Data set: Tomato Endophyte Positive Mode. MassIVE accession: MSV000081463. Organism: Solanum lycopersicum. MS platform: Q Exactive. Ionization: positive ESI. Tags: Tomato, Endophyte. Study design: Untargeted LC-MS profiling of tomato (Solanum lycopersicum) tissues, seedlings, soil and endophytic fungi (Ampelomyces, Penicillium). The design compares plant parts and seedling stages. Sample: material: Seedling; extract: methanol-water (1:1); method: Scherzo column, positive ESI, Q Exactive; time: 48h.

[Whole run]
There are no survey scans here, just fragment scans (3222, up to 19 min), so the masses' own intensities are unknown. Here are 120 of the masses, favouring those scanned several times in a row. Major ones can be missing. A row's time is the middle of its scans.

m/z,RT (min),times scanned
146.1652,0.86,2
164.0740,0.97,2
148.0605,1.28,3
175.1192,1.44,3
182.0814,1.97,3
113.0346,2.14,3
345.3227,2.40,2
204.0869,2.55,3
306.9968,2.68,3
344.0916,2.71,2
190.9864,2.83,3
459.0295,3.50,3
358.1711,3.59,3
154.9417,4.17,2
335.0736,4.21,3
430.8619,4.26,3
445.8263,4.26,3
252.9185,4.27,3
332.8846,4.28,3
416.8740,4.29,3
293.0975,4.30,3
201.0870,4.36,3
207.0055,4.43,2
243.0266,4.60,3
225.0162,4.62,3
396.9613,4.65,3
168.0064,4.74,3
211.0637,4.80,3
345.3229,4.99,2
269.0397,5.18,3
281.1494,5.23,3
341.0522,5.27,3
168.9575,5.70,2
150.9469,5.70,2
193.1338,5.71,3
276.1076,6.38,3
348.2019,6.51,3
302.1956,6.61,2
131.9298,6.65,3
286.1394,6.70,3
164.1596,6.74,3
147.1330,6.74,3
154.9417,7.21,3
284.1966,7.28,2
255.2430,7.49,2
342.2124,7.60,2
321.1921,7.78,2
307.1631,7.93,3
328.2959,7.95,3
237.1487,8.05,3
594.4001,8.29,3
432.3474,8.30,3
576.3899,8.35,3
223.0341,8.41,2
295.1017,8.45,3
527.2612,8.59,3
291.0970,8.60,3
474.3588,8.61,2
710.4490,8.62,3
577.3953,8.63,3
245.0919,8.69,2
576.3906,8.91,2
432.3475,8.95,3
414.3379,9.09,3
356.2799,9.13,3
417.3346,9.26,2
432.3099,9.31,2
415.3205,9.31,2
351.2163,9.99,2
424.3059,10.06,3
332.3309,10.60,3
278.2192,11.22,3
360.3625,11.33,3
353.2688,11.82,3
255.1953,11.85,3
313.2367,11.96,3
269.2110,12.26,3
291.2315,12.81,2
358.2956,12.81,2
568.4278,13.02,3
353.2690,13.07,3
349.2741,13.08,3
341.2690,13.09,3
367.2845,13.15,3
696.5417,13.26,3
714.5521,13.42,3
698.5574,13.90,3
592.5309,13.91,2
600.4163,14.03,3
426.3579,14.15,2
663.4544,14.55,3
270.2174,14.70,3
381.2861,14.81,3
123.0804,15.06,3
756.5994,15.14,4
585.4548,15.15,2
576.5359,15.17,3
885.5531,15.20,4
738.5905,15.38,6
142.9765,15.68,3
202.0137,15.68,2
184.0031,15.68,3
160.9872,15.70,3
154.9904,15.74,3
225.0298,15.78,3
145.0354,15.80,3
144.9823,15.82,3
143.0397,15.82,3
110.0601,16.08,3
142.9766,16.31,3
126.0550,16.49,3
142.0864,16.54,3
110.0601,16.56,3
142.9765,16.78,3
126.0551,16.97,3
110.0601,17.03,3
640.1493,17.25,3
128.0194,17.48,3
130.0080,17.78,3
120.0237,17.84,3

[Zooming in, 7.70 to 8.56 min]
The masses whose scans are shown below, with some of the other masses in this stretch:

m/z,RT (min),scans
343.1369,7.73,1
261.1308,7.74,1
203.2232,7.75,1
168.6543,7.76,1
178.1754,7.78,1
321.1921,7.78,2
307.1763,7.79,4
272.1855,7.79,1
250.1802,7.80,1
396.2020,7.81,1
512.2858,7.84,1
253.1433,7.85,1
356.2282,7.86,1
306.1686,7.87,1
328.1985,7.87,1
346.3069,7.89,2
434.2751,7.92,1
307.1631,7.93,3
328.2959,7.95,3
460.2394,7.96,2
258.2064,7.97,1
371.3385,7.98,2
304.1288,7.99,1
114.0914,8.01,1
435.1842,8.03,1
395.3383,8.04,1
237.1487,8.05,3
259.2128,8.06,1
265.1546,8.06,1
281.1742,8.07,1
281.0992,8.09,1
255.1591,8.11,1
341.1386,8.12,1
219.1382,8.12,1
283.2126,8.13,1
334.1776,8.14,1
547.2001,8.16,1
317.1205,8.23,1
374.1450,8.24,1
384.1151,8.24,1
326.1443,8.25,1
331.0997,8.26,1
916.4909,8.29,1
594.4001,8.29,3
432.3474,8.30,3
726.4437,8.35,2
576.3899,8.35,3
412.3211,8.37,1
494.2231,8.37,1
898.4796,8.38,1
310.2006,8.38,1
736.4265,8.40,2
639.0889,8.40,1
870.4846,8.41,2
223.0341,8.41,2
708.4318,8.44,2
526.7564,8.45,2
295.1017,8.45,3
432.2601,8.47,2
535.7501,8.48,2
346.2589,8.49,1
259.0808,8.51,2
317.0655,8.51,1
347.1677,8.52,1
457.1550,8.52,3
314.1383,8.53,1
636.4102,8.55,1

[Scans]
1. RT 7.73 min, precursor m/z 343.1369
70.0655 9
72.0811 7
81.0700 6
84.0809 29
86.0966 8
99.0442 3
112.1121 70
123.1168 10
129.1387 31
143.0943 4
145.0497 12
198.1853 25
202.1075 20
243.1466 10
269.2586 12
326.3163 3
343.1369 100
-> Small ions: 129.1387 C7H17N2+, 123.1168 C9H15+, 112.1121 C7H14N+, 86.0966 C5H12N+, 84.0809 C5H10N+, 81.0700 C6H9+, 72.0811 C4H10N+, 70.0655 C4H8N+. Possible markers: 84.0809 (lysine or pipecolate immonium). No confident formula. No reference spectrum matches.

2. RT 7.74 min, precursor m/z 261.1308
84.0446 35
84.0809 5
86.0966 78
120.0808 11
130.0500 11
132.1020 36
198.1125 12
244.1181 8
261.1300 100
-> Small ions: 132.1020 C6H14NO2+, 120.0808 C8H10N+, 86.0966 C5H12N+, 84.0809 C5H10N+, 84.0446 C4H6NO+. Possible markers: 86.0966 (leucine or isoleucine immonium), 84.0446 (glutamate or glutamine fragment). No confident formula. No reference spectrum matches.

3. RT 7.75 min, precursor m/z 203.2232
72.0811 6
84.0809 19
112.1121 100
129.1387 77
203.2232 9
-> C10H26N4, seen as [M+H]+; assigned to Spermine, NCCCNCCCCNCCCN. Some main peaks are unassigned, so the spectrum may be mixed.

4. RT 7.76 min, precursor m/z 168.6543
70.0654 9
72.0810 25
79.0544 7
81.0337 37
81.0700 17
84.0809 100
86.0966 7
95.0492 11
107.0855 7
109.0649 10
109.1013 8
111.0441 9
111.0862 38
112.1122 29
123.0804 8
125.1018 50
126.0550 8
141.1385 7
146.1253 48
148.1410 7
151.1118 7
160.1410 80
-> No confident formula. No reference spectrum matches.

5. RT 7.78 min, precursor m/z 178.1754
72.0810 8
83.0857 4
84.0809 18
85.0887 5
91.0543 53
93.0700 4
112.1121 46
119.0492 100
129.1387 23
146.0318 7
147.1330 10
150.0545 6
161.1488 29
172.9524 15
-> Neutral losses: NH3 to 161.1488, CH5N to 147.1330. No confident formula. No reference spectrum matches.

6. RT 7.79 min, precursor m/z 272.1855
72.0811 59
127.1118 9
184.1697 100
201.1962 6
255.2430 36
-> C14H26NO4+; most likely C14H25NO4 as [M+H]+. No structure assigned. Estimated probability 0.72.
Peak assignments:
72.0811 C4H10N+
127.1118 C8H15O+
184.1697 C11H22NO+ loss of C3H4O3
Possible structures for C14H25NO4 [M+H]+ (probability):
CC1(C)CC(OC(=O)CCCC(=O)O)CC(C)(C)N1 0.15
other 0.85

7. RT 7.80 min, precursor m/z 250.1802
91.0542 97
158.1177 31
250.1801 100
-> Ion formula C15H24NO2+; adduct and structure open. Estimated probability 1.00.
Peak assignments:
91.0542 C7H7+
158.1177 C8H16NO2+ loss of C7H8
250.1801 C15H24NO2+ precursor

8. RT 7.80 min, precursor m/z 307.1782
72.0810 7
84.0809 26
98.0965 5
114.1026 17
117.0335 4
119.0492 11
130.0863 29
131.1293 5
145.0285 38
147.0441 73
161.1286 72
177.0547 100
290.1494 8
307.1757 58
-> Tentatively Feruloyl agmatine, COc1cc(C=CC(=O)NCCCCNC(=N)N)ccc1O (C15H22N4O3, [M+H]+). Estimated probability 0.67.
Peak assignments:
72.0810 C4H10N+
84.0809 C5H10N+
98.0965 C6H12N+
114.1026 C5H12N3+
117.0335 C8H5O+
119.0492 C8H7O+
130.0863 C6H12NO2+
131.1293 C5H15N4+
145.0285 C9H5O2+
147.0441 C9H7O2+
161.1286 C7H17N2O2+
177.0547 C10H9O3+
290.1494 C15H20N3O3+ loss of NH3
307.1757 C15H23N4O3+ precursor
Possible structures for C15H22N4O3 [M+H]+ (probability):
Feruloyl agmatine, COc1cc(C=CC(=O)NCCCCNC(=N)N)ccc1O 0.67
COc1cc(C=CC(=O)NC(N)=NCCCCN)ccc1O 0.06
other 0.27

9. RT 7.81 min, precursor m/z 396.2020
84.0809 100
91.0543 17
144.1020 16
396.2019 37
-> Best ion formula, uncertain: C20H30NO7+. Estimated probability 0.72.
Peak assignments:
84.0809 C5H10N+
91.0543 C7H7+
144.1020 C7H14NO2+
396.2019 C20H30NO7+ precursor

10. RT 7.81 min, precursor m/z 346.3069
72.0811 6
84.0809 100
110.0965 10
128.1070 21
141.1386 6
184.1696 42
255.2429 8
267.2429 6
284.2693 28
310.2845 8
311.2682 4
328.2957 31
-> C18H40N3O3+; most likely C18H39N3O3 as [M+H]+. No structure assigned. Estimated probability 0.71.
Peak assignments:
72.0811 C4H10N+
84.0809 C5H10N+
110.0965 C7H12N+
128.1070 C7H14NO+
141.1386 C8H17N2+
184.1696 C11H22NO+
255.2429 C15H31N2O+ loss of C3H9NO2
267.2429 C16H31N2O+
284.2693 C16H34N3O+ loss of C2H6O2
310.2845 C18H36N3O+ loss of 2 H2O
311.2682 C18H35N2O2+ loss of H2O + NH3
328.2957 C18H38N3O2+ loss of H2O

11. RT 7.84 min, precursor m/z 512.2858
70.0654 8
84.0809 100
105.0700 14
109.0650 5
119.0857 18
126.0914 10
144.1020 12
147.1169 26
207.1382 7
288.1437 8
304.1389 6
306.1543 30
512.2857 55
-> Best ion formula, uncertain: C26H42NO9+. Estimated probability 0.53.
Peak assignments:
70.0654 C4H8N+
84.0809 C5H10N+
105.0700 C8H9+
109.0650 C7H9O+
119.0857 C9H11+
126.0914 C7H12NO+
144.1020 C7H14NO2+
147.1169 C11H15+
207.1382 C13H19O2+
288.1437 C13H22NO6+
304.1389 C13H22NO7+
306.1543 C13H24NO7+
512.2857 C26H42NO9+ precursor

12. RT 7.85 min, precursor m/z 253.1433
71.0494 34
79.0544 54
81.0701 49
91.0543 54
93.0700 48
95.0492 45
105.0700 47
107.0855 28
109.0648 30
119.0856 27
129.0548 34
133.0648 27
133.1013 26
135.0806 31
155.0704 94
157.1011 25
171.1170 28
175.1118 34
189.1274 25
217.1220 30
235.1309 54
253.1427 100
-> Neutral losses: 2 H2O to 217.1220, CH2O2 + H2O to 189.1274, C6H10O4 to 107.0855. Small ions: 155.0704 C8H11O3+, 135.0806 C9H11O+, 133.1013 C10H13+, 129.0548 C6H9O3+, 119.0856 C9H11+, 107.0855 C8H11+, 105.0700 C8H9+, 93.0700 C7H9+, 91.0543 C7H7+, 81.0701 C6H9+, 79.0544 C6H7+, 71.0494 C4H7O+. Possible markers: 91.0543 (benzyl or tropylium). No confident formula. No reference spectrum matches.

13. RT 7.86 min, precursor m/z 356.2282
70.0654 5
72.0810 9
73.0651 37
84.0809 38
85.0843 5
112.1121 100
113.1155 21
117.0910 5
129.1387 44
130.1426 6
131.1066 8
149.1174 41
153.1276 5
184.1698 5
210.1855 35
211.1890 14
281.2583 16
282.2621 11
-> Best ion formula, uncertain: C15H34NO8+. The call may need more than this one scan. Estimated probability 0.59.
Peak assignments:
73.0651 C4H9O+
117.0910 C6H13O2+
131.1066 C7H15O2+
149.1174 C7H17O3+
153.1276 C10H17O+
184.1698 C11H22NO+
210.1855 C13H24NO+

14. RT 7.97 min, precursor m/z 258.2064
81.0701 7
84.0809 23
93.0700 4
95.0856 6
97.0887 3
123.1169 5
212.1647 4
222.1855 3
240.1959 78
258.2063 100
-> C14H28NO3+; most likely C14H27NO3 as [M+H]+. No structure assigned. Estimated probability 0.84.
Peak assignments:
81.0701 C6H9+
84.0809 C5H10N+
93.0700 C7H9+
95.0856 C7H11+
123.1169 C9H15+
212.1647 C12H22NO2+ loss of C2H6O
222.1855 C14H24NO+ loss of 2 H2O
240.1959 C14H26NO2+ loss of H2O
258.2063 C14H28NO3+ precursor
Possible structures for C14H27NO3 [M+H]+ (probability):
CC1NC(CCCCCCCC(=O)O)CCC1O 0.18
other 0.82

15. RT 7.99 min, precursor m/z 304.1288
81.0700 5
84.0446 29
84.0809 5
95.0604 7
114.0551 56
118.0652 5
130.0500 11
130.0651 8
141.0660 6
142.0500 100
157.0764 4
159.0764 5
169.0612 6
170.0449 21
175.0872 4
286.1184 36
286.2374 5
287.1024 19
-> C15H18N3O4+; most likely C15H17N3O4 as [M+H]+. No structure assigned. Estimated probability 0.93. Class: Carboxylic acids and derivatives.
Peak assignments:
81.0700 C6H9+
84.0446 C4H6NO+
84.0809 C5H10N+
95.0604 C5H7N2+
114.0551 C5H8NO2+
118.0652 C8H8N+
130.0500 C5H8NO3+
130.0651 C9H8N+
141.0660 C6H9N2O2+
142.0500 C6H8NO3+
157.0764 C10H9N2+
159.0764 C6H11N2O3+
169.0612 C7H9N2O3+
170.0449 C7H8NO4+
175.0872 C10H11N2O+
286.1184 C15H16N3O3+ loss of H2O
287.1024 C15H15N2O4+ loss of NH3
Possible structures for C15H17N3O4 [M+H]+ (probability):
NC(=O)CCC(NCC(=O)c1c[nH]c2ccccc12)C(=O)O (in silico) 0.22
other 0.78

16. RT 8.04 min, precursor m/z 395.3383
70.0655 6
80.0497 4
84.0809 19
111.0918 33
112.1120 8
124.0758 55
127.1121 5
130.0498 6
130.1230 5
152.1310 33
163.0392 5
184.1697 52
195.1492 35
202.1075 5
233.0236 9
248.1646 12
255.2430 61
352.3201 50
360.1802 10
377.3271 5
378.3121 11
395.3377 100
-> C22H43N4O2+; most likely C22H42N4O2 as [M+H]+. No structure assigned. Estimated probability 0.82.
Peak assignments:
70.0655 C4H8N+
80.0497 C5H6N+
84.0809 C5H10N+
111.0918 C6H11N2+
112.1120 C7H14N+
124.0758 C7H10NO+
127.1121 C8H15O+
130.1230 C7H16NO+
184.1697 C11H22NO+
195.1492 C11H19N2O+
255.2430 C15H31N2O+
377.3271 C22H41N4O+ loss of H2O
378.3121 C22H40N3O2+ loss of NH3
395.3377 C22H43N4O2+ precursor

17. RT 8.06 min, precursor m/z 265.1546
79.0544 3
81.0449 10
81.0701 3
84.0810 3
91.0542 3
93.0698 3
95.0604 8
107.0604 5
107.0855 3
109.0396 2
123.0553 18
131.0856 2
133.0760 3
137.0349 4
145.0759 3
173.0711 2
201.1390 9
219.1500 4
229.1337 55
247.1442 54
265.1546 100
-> Ion formula C14H21N2O3+; adduct and structure open. Estimated probability 0.99.
Peak assignments:
79.0544 C6H7+
81.0449 C4H5N2+
81.0701 C6H9+
84.0810 C5H10N+
91.0542 C7H7+
93.0698 C7H9+
95.0604 C5H7N2+
107.0604 C6H7N2+
107.0855 C8H11+
109.0396 C5H5N2O+
123.0553 C6H7N2O+
131.0856 C10H11+
133.0760 C8H9N2+
137.0349 C6H5N2O2+
145.0759 C9H9N2+
201.1390 C13H17N2+ loss of CH2O2 + H2O
219.1500 C13H19N2O+ loss of CH2O2
229.1337 C14H17N2O+ loss of 2 H2O
247.1442 C14H19N2O2+ loss of H2O
265.1546 C14H21N2O3+ precursor

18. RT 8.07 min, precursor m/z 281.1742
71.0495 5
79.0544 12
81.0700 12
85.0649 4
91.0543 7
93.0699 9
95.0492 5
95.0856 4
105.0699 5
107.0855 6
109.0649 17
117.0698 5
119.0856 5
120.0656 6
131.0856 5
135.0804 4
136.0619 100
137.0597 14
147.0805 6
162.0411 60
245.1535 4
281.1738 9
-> Small ions: 131.0856 C10H11+, 119.0856 C9H11+, 109.0649 C7H9O+, 107.0855 C8H11+, 105.0699 C8H9+, 93.0699 C7H9+, 91.0543 C7H7+, 81.0700 C6H9+, 79.0544 C6H7+. No confident formula. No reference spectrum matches.

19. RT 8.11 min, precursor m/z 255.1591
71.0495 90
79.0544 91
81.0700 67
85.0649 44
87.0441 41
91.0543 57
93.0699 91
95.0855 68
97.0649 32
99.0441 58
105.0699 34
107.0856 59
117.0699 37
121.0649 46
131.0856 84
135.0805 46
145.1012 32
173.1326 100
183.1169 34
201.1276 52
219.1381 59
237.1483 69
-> Neutral losses: H2O to 237.1483, 2 H2O to 219.1381, 3 H2O to 201.1276. Small ions: 121.0649 C8H9O+, 107.0856 C8H11+, 105.0699 C8H9+, 97.0649 C6H9O+, 95.0855 C7H11+, 93.0699 C7H9+, 91.0543 C7H7+, 87.0441 C4H7O2+, 85.0649 C5H9O+, 81.0700 C6H9+, 79.0544 C6H7+, 71.0495 C4H7O+. Possible markers: 91.0543 (benzyl or tropylium). No confident formula. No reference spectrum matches.

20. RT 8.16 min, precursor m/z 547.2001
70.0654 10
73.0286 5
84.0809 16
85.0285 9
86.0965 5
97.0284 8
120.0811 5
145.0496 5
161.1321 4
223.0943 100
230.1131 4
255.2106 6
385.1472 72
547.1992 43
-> Neutral losses: C6H10O5 to 385.1472, C12H20O10 to 223.0943. Small ions: 120.0811 C8H10N+, 85.0285 C4H5O2+, 84.0809 C5H10N+, 70.0654 C4H8N+. Possible markers: 84.0809 (lysine or pipecolate immonium). No confident formula. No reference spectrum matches.

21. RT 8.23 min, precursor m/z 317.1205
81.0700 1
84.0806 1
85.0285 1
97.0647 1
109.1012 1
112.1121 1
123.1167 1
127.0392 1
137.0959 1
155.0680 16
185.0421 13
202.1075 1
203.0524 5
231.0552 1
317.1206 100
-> C12H22NaO8+; most likely C12H22O8 as [M+Na]+. No structure assigned. Estimated probability 0.98.
Peak assignments:
81.0700 C6H9+
85.0285 C4H5O2+
97.0647 C6H9O+
109.1012 C8H13+
123.1167 C9H15+
127.0392 C6H7O3+
137.0959 C9H13O+
155.0680 C6H12NaO3+
185.0421 C6H10NaO5+
203.0524 C6H12NaO6+
317.1206 C12H22NaO8+ precursor

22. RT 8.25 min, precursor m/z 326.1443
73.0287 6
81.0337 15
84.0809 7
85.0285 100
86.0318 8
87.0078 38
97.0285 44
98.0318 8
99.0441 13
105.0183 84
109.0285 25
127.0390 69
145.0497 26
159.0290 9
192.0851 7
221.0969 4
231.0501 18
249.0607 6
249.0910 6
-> C12H24NO9+; most likely C12H20O9 as [M+NH4]+. No structure assigned. Estimated probability 0.98. Class: Organooxygen compounds.
Peak assignments:
73.0287 C3H5O2+
81.0337 C5H5O+
85.0285 C4H5O2+
87.0078 C3H3O3+
97.0285 C5H5O2+
99.0441 C5H7O2+
105.0183 C3H5O4+
109.0285 C6H5O2+
127.0390 C6H7O3+
145.0497 C6H9O4+
159.0290 C6H7O5+
231.0501 C9H11O7+
249.0607 C9H13O8+
Possible structures for C12H20O9 [M+NH4]+ (probability):
CC(C)OC1OC(COC(=O)CC(=O)O)C(O)C(O)C1O (in silico) 0.15
CCCOC1OC(COC(=O)CC(=O)O)C(O)C(O)C1O (in silico) 0.07
other 0.78

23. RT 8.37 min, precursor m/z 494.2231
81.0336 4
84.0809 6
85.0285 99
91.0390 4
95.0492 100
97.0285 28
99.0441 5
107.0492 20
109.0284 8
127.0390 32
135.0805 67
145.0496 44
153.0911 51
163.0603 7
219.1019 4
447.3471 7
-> Ion formula C21H36NO12+; adduct and structure open. Estimated probability 1.00.
Peak assignments:
81.0336 C5H5O+
85.0285 C4H5O2+
91.0390 C3H7O3+
95.0492 C6H7O+
97.0285 C5H5O2+
99.0441 C5H7O2+
107.0492 C7H7O+
109.0284 C6H5O2+
127.0390 C6H7O3+
135.0805 C9H11O+
145.0496 C6H9O4+
153.0911 C9H13O2+
163.0603 C6H11O5+
219.1019 C13H15O3+

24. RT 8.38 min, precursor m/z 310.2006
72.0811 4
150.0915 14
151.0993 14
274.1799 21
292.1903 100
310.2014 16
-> C17H28NO4+; most likely C17H27NO4 as [M+H]+. No structure assigned. Estimated probability 0.96.
Peak assignments:
72.0811 C4H10N+
150.0915 C9H12NO+
151.0993 C9H13NO+•
274.1799 C17H24NO2+ loss of 2 H2O
292.1903 C17H26NO3+ loss of H2O
310.2014 C17H28NO4+ precursor

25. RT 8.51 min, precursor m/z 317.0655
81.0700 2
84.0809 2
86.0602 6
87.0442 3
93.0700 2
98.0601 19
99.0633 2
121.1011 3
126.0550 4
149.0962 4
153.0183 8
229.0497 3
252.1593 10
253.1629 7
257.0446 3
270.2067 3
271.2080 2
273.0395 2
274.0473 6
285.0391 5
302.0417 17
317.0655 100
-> Neutral losses: CH4O to 285.0391, C2H4O2 to 257.0446. Small ions: 93.0700 C7H9+, 87.0442 C4H7O2+, 86.0602 C4H8NO+, 84.0809 C5H10N+, 81.0700 C6H9+. No confident formula. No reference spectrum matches.

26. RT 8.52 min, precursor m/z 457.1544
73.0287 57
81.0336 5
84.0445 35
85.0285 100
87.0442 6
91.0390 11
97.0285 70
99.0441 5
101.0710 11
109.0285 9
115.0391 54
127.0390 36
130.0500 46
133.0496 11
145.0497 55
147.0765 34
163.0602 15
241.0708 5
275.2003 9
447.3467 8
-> Ion formula C17H29O14+; adduct and structure open. Estimated probability 0.98.
Peak assignments:
73.0287 C3H5O2+
81.0336 C5H5O+
85.0285 C4H5O2+
87.0442 C4H7O2+
91.0390 C3H7O3+
97.0285 C5H5O2+
99.0441 C5H7O2+
109.0285 C6H5O2+
115.0391 C5H7O3+
127.0390 C6H7O3+
133.0496 C5H9O4+
145.0497 C6H9O4+
163.0602 C6H11O5+
241.0708 C11H13O6+

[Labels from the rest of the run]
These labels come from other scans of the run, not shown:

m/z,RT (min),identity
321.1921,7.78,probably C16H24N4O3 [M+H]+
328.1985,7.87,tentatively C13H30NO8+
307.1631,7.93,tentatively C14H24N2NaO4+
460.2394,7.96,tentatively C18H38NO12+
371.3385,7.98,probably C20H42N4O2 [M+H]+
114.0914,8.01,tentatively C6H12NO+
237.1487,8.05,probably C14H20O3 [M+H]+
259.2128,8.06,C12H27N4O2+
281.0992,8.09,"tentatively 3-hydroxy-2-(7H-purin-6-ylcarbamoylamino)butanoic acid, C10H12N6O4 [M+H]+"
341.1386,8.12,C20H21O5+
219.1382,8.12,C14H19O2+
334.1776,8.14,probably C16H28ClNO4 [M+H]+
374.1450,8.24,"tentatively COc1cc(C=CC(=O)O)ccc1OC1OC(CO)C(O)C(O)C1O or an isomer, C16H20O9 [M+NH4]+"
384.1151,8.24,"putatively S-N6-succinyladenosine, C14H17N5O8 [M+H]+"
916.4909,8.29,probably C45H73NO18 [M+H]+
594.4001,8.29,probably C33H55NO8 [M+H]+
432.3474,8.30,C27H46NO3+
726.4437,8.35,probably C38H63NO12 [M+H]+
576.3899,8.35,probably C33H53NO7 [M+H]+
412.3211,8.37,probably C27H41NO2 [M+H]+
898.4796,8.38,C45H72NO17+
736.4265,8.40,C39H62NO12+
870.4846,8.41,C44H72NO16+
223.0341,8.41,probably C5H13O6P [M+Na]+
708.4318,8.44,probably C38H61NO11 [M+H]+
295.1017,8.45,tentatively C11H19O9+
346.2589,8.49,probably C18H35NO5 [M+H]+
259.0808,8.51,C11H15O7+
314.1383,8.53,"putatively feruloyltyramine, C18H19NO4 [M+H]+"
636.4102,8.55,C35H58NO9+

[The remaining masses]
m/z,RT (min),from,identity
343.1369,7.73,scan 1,not assigned
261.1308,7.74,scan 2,not assigned
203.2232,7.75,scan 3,"likely Spermine, C10H26N4 [M+H]+ (the spectrum may be mixed)"
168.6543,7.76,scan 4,not assigned
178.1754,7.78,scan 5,not assigned
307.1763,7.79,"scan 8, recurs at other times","tentatively Feruloyl agmatine, C15H22N4O3 [M+H]+ (perhaps background, or a peak's tail)"
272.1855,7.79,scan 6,probably C14H25NO4 [M+H]+
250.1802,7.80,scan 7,C15H24NO2+
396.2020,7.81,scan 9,tentatively C20H30NO7+
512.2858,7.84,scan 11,tentatively C26H42NO9+
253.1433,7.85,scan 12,not assigned
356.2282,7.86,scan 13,tentatively C15H34NO8+
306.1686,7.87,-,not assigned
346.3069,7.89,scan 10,probably C18H39N3O3 [M+H]+
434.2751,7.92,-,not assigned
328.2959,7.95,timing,probably [M+H-H2O]+ of the molecule that gives 346.3069 (C18H39N3O3)
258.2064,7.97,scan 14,probably C14H27NO3 [M+H]+
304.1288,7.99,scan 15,probably C15H17N3O4 [M+H]+
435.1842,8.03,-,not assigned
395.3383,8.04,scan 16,probably C22H42N4O2 [M+H]+
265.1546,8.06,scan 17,C14H21N2O3+
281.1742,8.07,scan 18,not assigned
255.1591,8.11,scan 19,not assigned
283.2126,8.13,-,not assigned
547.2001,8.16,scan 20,not assigned
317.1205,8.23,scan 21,probably C12H22O8 [M+Na]+
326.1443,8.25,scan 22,probably C12H20O9 [M+NH4]+
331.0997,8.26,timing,probably [M+Na]+ of the molecule that gives 326.1443 (C12H20O9)
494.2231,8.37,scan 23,C21H36NO12+
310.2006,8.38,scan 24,probably C17H27NO4 [M+H]+
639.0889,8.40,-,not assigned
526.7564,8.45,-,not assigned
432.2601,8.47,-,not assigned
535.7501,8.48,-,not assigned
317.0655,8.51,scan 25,not assigned
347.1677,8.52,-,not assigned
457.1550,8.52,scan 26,C17H29O14+

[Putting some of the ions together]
- At 7.89 min, 2 masses probably come from one molecule, C18H39N3O3: 346.3069 [M+H]+ and 328.2959 [M+H-H2O]+.
- At 8.25 min, 2 masses probably come from one molecule, C12H20O9: 326.1443 [M+NH4]+ and 331.0997 [M+Na]+.